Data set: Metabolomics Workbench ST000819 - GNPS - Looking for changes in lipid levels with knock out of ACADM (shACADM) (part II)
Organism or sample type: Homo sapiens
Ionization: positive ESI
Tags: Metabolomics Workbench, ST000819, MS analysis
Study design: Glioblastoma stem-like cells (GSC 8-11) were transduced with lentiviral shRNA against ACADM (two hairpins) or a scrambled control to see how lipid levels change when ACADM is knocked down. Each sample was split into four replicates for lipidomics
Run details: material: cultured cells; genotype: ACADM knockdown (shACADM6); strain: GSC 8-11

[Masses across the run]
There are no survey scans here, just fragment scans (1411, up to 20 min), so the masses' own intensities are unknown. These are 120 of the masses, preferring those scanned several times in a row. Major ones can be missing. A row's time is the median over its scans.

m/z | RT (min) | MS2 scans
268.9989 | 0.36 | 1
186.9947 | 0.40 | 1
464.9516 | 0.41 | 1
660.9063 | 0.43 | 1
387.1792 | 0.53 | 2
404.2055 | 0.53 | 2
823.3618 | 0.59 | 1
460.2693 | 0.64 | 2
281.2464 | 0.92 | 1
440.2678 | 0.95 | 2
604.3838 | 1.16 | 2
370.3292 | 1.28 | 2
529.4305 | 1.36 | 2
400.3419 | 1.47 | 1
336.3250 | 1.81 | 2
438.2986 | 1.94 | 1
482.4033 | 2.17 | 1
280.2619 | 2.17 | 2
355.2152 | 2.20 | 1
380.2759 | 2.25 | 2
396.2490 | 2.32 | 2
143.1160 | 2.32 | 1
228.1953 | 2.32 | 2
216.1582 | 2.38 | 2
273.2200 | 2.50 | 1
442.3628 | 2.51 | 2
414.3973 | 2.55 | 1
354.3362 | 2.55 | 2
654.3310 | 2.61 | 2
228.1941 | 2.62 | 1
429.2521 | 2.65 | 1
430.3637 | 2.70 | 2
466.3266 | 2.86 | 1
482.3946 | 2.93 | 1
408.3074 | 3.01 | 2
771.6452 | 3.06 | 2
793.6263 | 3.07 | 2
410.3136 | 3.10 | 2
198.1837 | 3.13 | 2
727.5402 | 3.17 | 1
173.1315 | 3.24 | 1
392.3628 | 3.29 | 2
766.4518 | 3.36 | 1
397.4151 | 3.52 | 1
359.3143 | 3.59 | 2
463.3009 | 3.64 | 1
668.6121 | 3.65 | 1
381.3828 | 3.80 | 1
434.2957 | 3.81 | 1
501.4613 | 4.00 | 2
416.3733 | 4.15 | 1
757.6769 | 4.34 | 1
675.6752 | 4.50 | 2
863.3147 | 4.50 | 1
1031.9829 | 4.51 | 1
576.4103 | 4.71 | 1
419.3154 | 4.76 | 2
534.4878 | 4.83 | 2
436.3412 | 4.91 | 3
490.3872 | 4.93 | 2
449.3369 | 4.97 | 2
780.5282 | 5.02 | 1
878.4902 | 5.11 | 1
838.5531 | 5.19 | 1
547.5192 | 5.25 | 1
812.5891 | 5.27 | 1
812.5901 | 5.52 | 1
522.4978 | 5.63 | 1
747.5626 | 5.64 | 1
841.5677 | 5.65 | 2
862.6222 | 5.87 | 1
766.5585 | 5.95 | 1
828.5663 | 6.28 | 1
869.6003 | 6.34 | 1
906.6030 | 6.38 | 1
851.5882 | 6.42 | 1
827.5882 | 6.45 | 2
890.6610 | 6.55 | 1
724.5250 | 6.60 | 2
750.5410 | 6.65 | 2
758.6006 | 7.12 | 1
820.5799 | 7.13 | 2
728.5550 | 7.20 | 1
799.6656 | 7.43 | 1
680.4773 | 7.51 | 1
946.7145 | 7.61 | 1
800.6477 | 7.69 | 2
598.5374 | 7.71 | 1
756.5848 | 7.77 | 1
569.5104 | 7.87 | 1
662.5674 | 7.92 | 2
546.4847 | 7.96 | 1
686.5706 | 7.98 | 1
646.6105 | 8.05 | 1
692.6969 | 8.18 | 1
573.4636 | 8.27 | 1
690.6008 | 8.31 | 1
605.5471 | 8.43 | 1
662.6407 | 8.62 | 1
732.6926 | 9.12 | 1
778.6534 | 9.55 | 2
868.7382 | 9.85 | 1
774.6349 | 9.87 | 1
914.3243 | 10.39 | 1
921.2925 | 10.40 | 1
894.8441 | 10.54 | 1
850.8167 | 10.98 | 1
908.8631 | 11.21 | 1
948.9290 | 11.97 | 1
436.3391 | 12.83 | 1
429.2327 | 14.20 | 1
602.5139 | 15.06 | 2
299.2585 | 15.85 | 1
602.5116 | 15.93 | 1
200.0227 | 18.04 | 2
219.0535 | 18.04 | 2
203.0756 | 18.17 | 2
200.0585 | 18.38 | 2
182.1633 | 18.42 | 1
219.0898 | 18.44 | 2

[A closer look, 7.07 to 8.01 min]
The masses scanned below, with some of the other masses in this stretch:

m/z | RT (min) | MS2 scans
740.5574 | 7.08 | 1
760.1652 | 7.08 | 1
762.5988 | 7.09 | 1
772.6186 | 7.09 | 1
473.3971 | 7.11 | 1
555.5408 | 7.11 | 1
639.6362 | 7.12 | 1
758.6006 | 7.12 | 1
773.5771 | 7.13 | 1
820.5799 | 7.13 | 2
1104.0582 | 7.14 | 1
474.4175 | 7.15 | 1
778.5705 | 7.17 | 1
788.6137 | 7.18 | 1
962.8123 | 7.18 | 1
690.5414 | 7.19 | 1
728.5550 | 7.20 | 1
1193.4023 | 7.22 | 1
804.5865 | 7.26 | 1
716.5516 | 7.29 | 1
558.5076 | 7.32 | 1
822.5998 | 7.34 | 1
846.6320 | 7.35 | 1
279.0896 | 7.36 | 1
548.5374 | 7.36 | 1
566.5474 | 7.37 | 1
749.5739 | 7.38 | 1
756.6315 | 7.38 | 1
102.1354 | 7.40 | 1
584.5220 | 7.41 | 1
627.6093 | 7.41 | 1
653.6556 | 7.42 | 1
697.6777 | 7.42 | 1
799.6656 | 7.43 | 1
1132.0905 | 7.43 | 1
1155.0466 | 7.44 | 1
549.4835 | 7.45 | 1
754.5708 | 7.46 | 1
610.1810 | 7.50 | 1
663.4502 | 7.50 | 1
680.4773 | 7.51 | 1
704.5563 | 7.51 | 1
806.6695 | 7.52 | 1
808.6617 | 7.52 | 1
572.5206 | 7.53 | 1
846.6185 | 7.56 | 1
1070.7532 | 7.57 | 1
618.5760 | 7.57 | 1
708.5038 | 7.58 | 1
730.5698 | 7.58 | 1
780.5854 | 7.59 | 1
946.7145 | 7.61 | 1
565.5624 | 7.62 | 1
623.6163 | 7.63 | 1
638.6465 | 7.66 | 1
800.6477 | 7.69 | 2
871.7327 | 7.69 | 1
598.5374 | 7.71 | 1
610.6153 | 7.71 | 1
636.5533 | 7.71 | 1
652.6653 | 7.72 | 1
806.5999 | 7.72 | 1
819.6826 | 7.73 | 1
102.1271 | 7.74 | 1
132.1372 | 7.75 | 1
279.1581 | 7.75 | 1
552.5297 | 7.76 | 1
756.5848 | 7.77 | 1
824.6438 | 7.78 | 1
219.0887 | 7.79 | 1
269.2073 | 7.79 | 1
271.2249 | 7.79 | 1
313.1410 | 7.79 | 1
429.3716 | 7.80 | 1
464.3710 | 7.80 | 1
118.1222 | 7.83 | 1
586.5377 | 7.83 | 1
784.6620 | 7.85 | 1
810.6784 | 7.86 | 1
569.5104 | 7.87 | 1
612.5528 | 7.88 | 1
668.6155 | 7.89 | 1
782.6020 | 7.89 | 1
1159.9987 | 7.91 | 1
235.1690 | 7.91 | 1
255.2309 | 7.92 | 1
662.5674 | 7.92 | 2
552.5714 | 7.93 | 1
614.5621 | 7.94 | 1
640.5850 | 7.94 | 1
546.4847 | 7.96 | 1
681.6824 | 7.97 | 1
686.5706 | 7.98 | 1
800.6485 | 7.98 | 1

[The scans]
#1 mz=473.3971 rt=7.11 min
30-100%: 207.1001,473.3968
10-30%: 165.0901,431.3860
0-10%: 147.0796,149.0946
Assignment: alpha-TOCHOPHERYL ACETATE, C31H52O3, [M+H]+, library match (level 2). SMILES CC(=O)Oc1c(C)c(C)c2c(c1C)CCC(C)(CCCC(C)CCCC(C)CCCC(C)C)O2 Branching and double-bond position are not determined by this spectrum.
Assigned peaks:
- 473.3968 = precursor
- 431.3860 = C29H51O2+ loss of C2H2O
- 207.1001 = C12H15O3+
- 165.0901 = C10H13O2+
- 147.0796 = C10H11O+

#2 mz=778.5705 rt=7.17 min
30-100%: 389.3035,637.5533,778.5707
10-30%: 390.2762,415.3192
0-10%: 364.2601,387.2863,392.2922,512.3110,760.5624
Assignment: Composition C45H81NO7P+; not identified further. Estimated probability 0.99.
Assigned peaks:
- 778.5707 = precursor
- 760.5624 = C45H79NO6P+ loss of H2O
- 512.3110 = C27H47NO6P+
- 415.3192 = C27H43O3+
- 389.3035 = C25H41O3+
- 387.2863 = C25H39O3+

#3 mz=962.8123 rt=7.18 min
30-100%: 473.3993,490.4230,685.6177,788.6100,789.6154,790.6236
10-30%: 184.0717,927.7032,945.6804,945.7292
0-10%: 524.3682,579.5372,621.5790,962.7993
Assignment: Comes out with scan 1, and the two masses fit one molecule, C31H52O3, as [M+H]+ there and [2M+NH4]+ here. So this ion is probably C62H108NO6+.

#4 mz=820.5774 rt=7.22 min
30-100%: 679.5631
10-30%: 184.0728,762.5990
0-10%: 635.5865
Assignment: Best ion formula, uncertain: C47H83NO8P+.

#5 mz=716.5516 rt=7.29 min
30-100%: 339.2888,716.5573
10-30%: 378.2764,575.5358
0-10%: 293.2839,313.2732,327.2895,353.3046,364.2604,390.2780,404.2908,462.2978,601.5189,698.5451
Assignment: Best ion formula, uncertain: C40H79NO7P+. Estimated probability 0.54.
Assigned peaks:
- 716.5573 = precursor
- 698.5451 = C40H77NO6P+ loss of H2O
- 575.5358 = C38H71O3+
- 462.2978 = C23H45NO6P+
- 404.2908 = C21H43NO4P+
- 353.3046 = C22H41O3+
- 339.2888 = C21H39O3+
- 327.2895 = C20H39O3+
- 313.2732 = C19H37O3+
- 293.2839 = C20H37O+

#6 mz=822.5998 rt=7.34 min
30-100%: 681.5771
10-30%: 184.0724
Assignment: Composition C47H85NO8P+; not identified further.

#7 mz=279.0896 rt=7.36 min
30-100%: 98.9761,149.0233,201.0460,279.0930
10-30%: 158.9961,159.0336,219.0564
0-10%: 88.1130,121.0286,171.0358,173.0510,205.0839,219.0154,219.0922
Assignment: Composition C18H16OP+; not identified further. Some main peaks are unassigned, so the spectrum may be mixed.

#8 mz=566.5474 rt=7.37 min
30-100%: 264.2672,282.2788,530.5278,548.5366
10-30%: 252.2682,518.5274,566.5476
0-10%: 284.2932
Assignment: Lipid: Cer 18:1;O2/18:0 (C36H71NO3, [M+H]+).
Assigned peaks:
- 566.5476 = precursor
- 548.5366 = C36H70NO2+ loss of H2O
- 530.5278 = C36H68NO+ loss of 2 H2O
- 518.5274 = C35H68NO+ loss of CH4O2
- 284.2932 = C18H38NO+
- 282.2788 = C18H36NO+
- 264.2672 = C18H34N+
- 252.2682 = C17H34N+

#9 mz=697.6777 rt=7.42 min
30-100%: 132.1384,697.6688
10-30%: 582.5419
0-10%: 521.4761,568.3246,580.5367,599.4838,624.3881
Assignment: By mass alone: 132.1384 C7H18NO+. Ranked ion formulas (unconfirmed): C43H89N2O4+, score 0.38. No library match.

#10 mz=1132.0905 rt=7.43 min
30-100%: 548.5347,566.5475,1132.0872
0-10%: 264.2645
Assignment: Elutes with scan 8, and the two masses fit one molecule, C36H71NO3, as [M+H]+ there and [2M+H]+ here. That would make the ion C72H143N2O6+.

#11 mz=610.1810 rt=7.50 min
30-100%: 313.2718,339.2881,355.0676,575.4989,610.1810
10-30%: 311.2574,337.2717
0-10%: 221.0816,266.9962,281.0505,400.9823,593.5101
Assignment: Likely siloxane background ion. Estimated probability 0.95.

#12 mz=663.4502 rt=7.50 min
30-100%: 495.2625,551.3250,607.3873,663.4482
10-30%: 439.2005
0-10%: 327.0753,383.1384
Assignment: Neutral formula C42H63O4P ([M+H]+); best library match Tris(2,4-di-tert-butylphenyl)phosphate, SMILES CC(C)(C)c1ccc(OP(=O)(Oc2ccc(C(C)(C)C)cc2C(C)(C)C)Oc2ccc(C(C)(C)C)cc2C(C)(C)C)c(C(C)(C)C)c1. No standard was run, so an isomer is possible.
Assigned peaks:
- 663.4482 = precursor
- 607.3873 = C38H56O4P+ loss of C4H8
- 551.3250 = C34H48O4P+
- 495.2625 = C30H40O4P+
- 439.2005 = C26H32O4P+
- 383.1384 = C22H24O4P+

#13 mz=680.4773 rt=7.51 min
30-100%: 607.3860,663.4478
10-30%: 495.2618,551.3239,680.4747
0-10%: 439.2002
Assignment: Elutes with scan 12, and together they fit one molecule, C42H63O4P, as [M+H]+ there and [M+NH4]+ here. [M+NH4]+ of C42H63O4P; probably Tris(2,4-di-tert-butylphenyl)phosphate, CC(C)(C)c1ccc(OP(=O)(Oc2ccc(C(C)(C)C)cc2C(C)(C)C)Oc2ccc(C(C)(C)C)cc2C(C)(C)C)c(C(C)(C)C)c1 or a near isomer. Estimated probability 0.78.
Structure candidates for C42H63O4P [M+NH4]+, most likely first:
- Tris(2,4-di-tert-butylphenyl)phosphate, CC(C)(C)c1ccc(OP(=O)(Oc2ccc(C(C)(C)C)cc2C(C)(C)C)Oc2ccc(C(C)(C)C)cc2C(C)(C)C)c(C(C)(C)C)c1: 45%
- tris(3,5-ditert-butylphenyl) phosphate, CC(C)(C)c1cc(OP(=O)(Oc2cc(C(C)(C)C)cc(C(C)(C)C)c2)Oc2cc(C(C)(C)C)cc(C(C)(C)C)c2)cc(C(C)(C)C)c1: 4%
- other: 51%
Assigned peaks:
- 680.4747 = precursor
- 663.4478 = C42H64O4P+ loss of NH3
- 607.3860 = C38H56O4P+ loss of C4H11N
- 551.3239 = C34H48O4P+
- 495.2618 = C30H40O4P+
- 439.2002 = C26H32O4P+

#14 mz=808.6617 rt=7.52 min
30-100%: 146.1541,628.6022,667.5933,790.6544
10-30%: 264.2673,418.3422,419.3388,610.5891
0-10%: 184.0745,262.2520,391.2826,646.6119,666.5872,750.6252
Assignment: C48H90NO8+; most likely C48H89NO8 as [M+H]+. No structure assigned. Estimated probability 0.82.
Assigned peaks:
- 790.6544 = C48H88NO7+ loss of H2O
- 750.6252 = C45H84NO7+ loss of C3H6O
- 646.6119 = C42H80NO3+
- 628.6022 = C42H78NO2+
- 610.5891 = C42H76NO+
- 418.3422 = C27H46O3+•
- 391.2826 = C24H39O4+
- 264.2673 = C18H34N+
- 262.2520 = C18H32N+
- 146.1541 = C8H20NO+

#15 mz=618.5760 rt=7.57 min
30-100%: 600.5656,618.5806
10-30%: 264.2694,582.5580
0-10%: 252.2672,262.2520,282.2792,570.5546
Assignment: Composition C40H76NO3+; not identified further.

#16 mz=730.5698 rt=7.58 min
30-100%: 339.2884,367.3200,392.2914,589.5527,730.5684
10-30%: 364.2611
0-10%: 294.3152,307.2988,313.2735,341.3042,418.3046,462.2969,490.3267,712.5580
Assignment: Tentatively the lipid PE O-36:2 (C41H80NO7P, [M+H]+). Estimated probability 0.53.
Assigned peaks:
- 730.5684 = precursor
- 712.5580 = C41H79NO6P+ loss of H2O
- 589.5527 = C39H73O3+
- 490.3267 = C25H49NO6P+
- 462.2969 = C23H45NO6P+
- 418.3046 = C22H45NO4P+
- 367.3200 = C23H43O3+
- 341.3042 = C21H41O3+
- 339.2884 = C21H39O3+
- 313.2735 = C19H37O3+
- 307.2988 = C21H39O+

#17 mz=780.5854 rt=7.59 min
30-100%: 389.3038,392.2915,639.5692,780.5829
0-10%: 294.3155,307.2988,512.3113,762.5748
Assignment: Tentatively the lipid PE O-40:5 (C45H82NO7P, [M+H]+). Estimated probability 0.52.
Assigned peaks:
- 780.5829 = precursor
- 762.5748 = C45H81NO6P+ loss of H2O
- 639.5692 = C43H75O3+
- 512.3113 = C27H47NO6P+
- 389.3038 = C25H41O3+
- 307.2988 = C21H39O+

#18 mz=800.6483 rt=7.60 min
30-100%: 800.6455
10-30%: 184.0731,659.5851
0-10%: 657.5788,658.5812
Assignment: Likely the lipid PC O-38:2 (C46H90NO7P, [M+H]+). Estimated probability 0.82.
Assigned peaks:
- 800.6455 = precursor
- 657.5788 = C43H77O4+
- 184.0731 = C5H15NO4P+

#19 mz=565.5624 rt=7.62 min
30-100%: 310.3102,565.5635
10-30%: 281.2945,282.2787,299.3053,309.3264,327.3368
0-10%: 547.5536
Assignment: [M+H]+ of C36H72N2O2; probably N-[2-(hexadecanoylamino)ethyl]octadecanamide, CCCCCCCCCCCCCCCCCC(=O)NCCNC(=O)CCCCCCCCCCCCCCC or a near isomer. Estimated probability 0.73.
Assigned peaks:
- 565.5635 = precursor
- 547.5536 = C36H71N2O+ loss of H2O
- 327.3368 = C20H43N2O+
- 310.3102 = C20H40NO+
- 309.3264 = C20H41N2+
- 299.3053 = C18H39N2O+
- 282.2787 = C18H36NO+
- 281.2945 = C18H37N2+

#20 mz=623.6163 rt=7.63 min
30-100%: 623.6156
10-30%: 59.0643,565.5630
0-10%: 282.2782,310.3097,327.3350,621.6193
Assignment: Best ion formula, uncertain: C38H79N4O2+. Another ion of the same compound would help confirm this.

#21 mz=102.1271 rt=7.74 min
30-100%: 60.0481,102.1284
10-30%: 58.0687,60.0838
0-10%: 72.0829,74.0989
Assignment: Best ion formula, uncertain: C6H16N+. Some main peaks are unassigned, so the spectrum may be mixed.

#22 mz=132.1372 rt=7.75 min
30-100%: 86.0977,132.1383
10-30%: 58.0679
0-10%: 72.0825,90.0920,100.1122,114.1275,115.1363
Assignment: Best ion formula, uncertain: C7H18NO+. A better scan would help confirm this.

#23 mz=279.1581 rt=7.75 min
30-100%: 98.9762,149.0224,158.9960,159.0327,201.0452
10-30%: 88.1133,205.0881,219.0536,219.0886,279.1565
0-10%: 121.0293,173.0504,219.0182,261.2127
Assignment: Likely calcium adduct ion: CaC10H27N2O4+. Estimated probability 0.73.

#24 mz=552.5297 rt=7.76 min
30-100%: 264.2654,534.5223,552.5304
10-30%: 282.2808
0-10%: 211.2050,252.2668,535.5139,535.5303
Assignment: Composition C35H70NO3+; not identified further. Estimated probability 1.00.
Assigned peaks:
- 552.5304 = precursor
- 534.5223 = C35H68NO2+ loss of H2O
- 282.2808 = C18H36NO+
- 211.2050 = C14H27O+

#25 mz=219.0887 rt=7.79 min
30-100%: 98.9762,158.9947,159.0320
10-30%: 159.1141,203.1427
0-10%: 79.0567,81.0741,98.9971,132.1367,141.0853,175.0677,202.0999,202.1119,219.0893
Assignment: Likely metal adduct ion. Estimated probability 0.71.

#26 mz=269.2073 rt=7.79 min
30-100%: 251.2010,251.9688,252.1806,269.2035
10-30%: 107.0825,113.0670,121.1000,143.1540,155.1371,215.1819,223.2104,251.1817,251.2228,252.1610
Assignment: Precursor loses NH3 to 252.1806. No confident formula. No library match.

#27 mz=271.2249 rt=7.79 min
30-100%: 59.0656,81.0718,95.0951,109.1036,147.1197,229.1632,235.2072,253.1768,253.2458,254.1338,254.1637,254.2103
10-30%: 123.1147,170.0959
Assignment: No confident formula. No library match.

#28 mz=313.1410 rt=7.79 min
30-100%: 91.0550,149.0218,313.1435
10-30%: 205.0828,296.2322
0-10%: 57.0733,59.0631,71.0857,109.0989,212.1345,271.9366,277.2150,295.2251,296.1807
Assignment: Best ion formula, uncertain: C19H21O4+. This spectrum alone may not be enough to confirm it.

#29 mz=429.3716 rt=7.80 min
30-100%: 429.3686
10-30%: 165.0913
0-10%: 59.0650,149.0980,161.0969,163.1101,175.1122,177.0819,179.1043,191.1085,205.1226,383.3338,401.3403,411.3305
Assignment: Best ion formula, uncertain: C29H49O2+. Estimated probability 0.85.
Assigned peaks:
- 429.3686 = precursor
- 401.3403 = C27H45O2+ loss of C2H4
- 205.1226 = C13H17O2+
- 175.1122 = C12H15O+
- 165.0913 = C10H13O2+
- 161.0969 = C11H13O+

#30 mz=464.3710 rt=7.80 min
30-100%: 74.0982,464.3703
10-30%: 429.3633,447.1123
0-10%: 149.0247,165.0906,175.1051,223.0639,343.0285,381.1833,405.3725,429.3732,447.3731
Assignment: Best ion formula, uncertain: C28H50NO4+. A better scan would help confirm this.

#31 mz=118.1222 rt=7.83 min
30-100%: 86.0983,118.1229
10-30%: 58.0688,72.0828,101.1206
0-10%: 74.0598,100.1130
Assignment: Best ion formula, uncertain: C6H16NO+. This spectrum alone may not be enough to confirm it. Some main peaks are unassigned, so the spectrum may be mixed.

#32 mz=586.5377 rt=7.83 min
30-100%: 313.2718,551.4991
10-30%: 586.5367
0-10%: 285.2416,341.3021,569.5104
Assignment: diacylglycerol; DG 16:0_16:0; C35H68O5; [M+NH4]+.
Assigned peaks:
- 586.5367 = precursor
- 569.5104 = C35H69O5+ loss of NH3
- 551.4991 = C35H67O4+ loss of H2O + NH3
- 313.2718 = C19H37O3+

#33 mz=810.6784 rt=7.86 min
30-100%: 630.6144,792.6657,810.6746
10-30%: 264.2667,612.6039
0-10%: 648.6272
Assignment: Tentatively the lipid HexCer 42:2;O2 (C48H91NO8, [M+H]+). Estimated probability 0.55.
Assigned peaks:
- 810.6746 = precursor
- 792.6657 = C48H90NO7+ loss of H2O
- 648.6272 = C42H82NO3+
- 630.6144 = C42H80NO2+
- 264.2667 = C18H34N+

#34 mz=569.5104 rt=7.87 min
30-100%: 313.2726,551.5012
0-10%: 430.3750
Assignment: Appears at about the same time as scan 32, and together they fit one molecule, C35H68O5, as [M+NH4]+ there and [M+H]+ here. That would make the ion C35H69O5+.
Assigned peaks:
- 551.5012 = C35H67O4+ loss of H2O
- 313.2726 = C19H37O3+

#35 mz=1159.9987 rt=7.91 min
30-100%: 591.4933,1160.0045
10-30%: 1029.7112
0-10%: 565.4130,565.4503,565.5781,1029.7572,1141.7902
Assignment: Elutes with scan 32, and the two masses fit one molecule, C35H68O5, as [M+NH4]+ there and [2M+Na]+ here. The ion is then C70H136NaO10+.

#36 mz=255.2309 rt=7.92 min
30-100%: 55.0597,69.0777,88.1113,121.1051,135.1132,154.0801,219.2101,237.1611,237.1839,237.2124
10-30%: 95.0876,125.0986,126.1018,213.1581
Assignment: C16H31O2+; most likely C16H30O2 as [M+H]+. No structure assigned.

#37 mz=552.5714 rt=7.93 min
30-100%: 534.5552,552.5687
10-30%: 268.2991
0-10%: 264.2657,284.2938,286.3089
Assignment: C36H74NO2+; most likely C36H73NO2 as [M+H]+. No structure assigned. Estimated probability 0.98.
Assigned peaks:
- 552.5687 = precursor
- 286.3089 = C18H40NO+
- 284.2938 = C18H38NO+
- 268.2991 = C18H38N+

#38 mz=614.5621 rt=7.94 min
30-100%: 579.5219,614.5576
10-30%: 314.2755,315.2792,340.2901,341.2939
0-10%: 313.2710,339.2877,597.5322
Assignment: Best ion formula, uncertain: C37H74NO5+. What was isolated is the M+2 isotope of that ion. Estimated probability 0.83.

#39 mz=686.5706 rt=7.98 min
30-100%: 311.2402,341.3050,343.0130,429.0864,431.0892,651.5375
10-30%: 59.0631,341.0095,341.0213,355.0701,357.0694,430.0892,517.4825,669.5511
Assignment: C43H76NO5+; most likely C43H72O5 as [M+NH4]+. No structure assigned.

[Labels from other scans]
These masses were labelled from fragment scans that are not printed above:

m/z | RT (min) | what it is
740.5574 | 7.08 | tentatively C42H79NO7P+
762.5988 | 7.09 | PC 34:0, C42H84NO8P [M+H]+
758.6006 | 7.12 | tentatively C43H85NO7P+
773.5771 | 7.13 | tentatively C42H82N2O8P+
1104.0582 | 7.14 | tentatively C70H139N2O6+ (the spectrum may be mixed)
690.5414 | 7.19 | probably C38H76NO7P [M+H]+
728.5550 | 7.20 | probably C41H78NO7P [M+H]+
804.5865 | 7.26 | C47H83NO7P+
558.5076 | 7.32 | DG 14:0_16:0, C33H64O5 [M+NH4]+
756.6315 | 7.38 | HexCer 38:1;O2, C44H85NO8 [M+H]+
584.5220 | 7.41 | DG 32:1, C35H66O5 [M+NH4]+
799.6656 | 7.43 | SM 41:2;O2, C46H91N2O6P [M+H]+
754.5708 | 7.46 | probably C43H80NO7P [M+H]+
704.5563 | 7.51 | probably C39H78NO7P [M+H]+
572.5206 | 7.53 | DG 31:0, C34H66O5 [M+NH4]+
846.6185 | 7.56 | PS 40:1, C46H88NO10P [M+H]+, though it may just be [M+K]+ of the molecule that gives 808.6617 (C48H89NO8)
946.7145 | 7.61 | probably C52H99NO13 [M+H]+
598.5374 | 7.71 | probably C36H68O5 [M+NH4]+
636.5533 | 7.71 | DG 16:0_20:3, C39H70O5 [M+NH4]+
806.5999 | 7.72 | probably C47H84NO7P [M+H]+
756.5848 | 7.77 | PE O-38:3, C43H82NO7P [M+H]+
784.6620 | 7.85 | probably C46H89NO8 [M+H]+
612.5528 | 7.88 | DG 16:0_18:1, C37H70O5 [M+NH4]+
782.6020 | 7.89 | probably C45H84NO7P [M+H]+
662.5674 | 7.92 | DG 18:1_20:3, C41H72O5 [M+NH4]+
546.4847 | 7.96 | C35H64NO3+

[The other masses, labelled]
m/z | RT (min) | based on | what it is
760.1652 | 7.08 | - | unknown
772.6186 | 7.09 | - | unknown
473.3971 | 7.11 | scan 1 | putatively alpha-TOCHOPHERYL ACETATE or an isomer, C31H52O3 [M+H]+
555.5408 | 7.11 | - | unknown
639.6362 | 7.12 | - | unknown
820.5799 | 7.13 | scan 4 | tentatively C47H83NO8P+
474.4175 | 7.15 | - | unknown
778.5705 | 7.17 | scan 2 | C45H81NO7P+
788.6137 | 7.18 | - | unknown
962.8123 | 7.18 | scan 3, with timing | probably [2M+NH4]+ of the molecule that gives 473.3971 (putatively alpha-TOCHOPHERYL ACETATE or an isomer)
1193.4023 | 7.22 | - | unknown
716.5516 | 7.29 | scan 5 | tentatively C40H79NO7P+
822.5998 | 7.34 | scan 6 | probably C47H85NO8P+
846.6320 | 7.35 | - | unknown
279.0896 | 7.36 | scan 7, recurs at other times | probably C18H16OP+ (the spectrum may be mixed) (perhaps background, or a peak's tail)
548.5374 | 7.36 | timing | probably [M+H-H2O]+ of the molecule that gives 566.5474 (Cer 18:1;O2/18:0)
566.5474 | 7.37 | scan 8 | Cer 18:1;O2/18:0, C36H71NO3 [M+H]+
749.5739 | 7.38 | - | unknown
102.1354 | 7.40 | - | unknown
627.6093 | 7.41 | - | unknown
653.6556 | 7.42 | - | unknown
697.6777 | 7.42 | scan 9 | unknown
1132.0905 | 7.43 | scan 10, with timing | probably [2M+H]+ of the molecule that gives 566.5474 (Cer 18:1;O2/18:0)
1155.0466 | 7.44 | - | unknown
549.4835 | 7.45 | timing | probably [M+H-H2O]+ of the molecule that gives 584.5220 (DG 32:1)
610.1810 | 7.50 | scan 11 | probably a siloxane background ion
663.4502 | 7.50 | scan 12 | putatively Tris(2,4-di-tert-butylphenyl)phosphate, C42H63O4P [M+H]+, usually a lab contaminant
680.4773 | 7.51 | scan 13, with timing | probably [M+NH4]+ of the molecule that gives 663.4502 (putatively Tris(2,4-di-tert-butylphenyl)phosphate), usually a lab contaminant
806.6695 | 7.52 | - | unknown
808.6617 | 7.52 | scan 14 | probably C48H89NO8 [M+H]+
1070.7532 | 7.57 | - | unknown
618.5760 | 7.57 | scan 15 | probably C40H76NO3+
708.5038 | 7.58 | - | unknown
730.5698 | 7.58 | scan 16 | tentatively PE O-36:2, C41H80NO7P [M+H]+
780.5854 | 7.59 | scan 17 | tentatively PE O-40:5, C45H82NO7P [M+H]+
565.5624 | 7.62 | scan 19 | likely N-[2-(hexadecanoylamino)ethyl]octadecanamide or an isomer, C36H72N2O2 [M+H]+, usually a lab contaminant
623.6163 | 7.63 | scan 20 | tentatively C38H79N4O2+
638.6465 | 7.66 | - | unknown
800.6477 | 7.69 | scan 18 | likely PC O-38:2, C46H90NO7P [M+H]+
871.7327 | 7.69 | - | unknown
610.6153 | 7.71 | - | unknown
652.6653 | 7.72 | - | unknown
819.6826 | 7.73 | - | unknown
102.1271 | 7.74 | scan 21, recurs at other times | tentatively C6H16N+ (the spectrum may be mixed) (perhaps background, or a peak's tail)
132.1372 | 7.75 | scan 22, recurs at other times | tentatively C7H18NO+ (perhaps background, or a peak's tail)
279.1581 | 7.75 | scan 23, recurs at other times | probably a calcium adduct ion (perhaps background, or a peak's tail)
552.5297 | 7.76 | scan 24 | C35H70NO3+
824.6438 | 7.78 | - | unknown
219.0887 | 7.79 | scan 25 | probably a metal adduct ion
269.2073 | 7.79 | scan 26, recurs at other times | unknown (perhaps background, or a peak's tail)
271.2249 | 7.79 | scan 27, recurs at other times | unknown (perhaps background, or a peak's tail)
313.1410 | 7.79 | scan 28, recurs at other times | tentatively C19H21O4+ (perhaps background, or a peak's tail)
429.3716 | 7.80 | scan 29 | tentatively C29H49O2+
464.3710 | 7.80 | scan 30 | tentatively C28H50NO4+
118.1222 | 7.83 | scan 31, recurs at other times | tentatively C6H16NO+ (the spectrum may be mixed) (perhaps background, or a peak's tail)
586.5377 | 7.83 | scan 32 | DG 16:0_16:0, C35H68O5 [M+NH4]+
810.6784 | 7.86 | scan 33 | tentatively HexCer 42:2;O2, C48H91NO8 [M+H]+
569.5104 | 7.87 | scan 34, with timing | probably [M+H]+ of the molecule that gives 586.5377 (DG 16:0_16:0)
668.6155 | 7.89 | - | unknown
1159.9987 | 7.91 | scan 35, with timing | probably [2M+Na]+ of the molecule that gives 586.5377 (DG 16:0_16:0)
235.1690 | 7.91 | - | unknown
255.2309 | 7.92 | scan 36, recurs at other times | probably C16H30O2 [M+H]+ (perhaps background, or a peak's tail)
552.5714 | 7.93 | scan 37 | probably C36H73NO2 [M+H]+
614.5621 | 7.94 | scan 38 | perhaps an isotope peak of C37H74NO5+
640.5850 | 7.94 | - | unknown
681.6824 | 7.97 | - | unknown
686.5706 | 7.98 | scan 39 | probably C43H72O5 [M+NH4]+
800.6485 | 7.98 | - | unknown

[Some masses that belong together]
- At 7.11 min, 2 masses probably come from one molecule, putatively alpha-TOCHOPHERYL ACETATE or an isomer (C31H52O3): 473.3971 [M+H]+ and 962.8123 [2M+NH4]+.
- At 7.37 min, 3 masses probably come from one molecule, Cer 18:1;O2/18:0 (C36H71NO3): 566.5474 [M+H]+, 548.5374 [M+H-H2O]+ and 1132.0905 [2M+H]+.
- At 7.41 min, 2 masses probably come from one molecule, DG 32:1 (C35H66O5): 584.5220 [M+NH4]+ and 549.4835 [M+H-H2O]+.
- At 7.50 min, 2 masses probably come from one molecule, putatively Tris(2,4-di-tert-butylphenyl)phosphate (C42H63O4P), usually a lab contaminant: 663.4502 [M+H]+ and 680.4773 [M+NH4]+.
- At 7.83 min, 3 masses probably come from one molecule, DG 16:0_16:0 (C35H68O5): 586.5377 [M+NH4]+, 569.5104 [M+H]+ and 1159.9987 [2M+Na]+.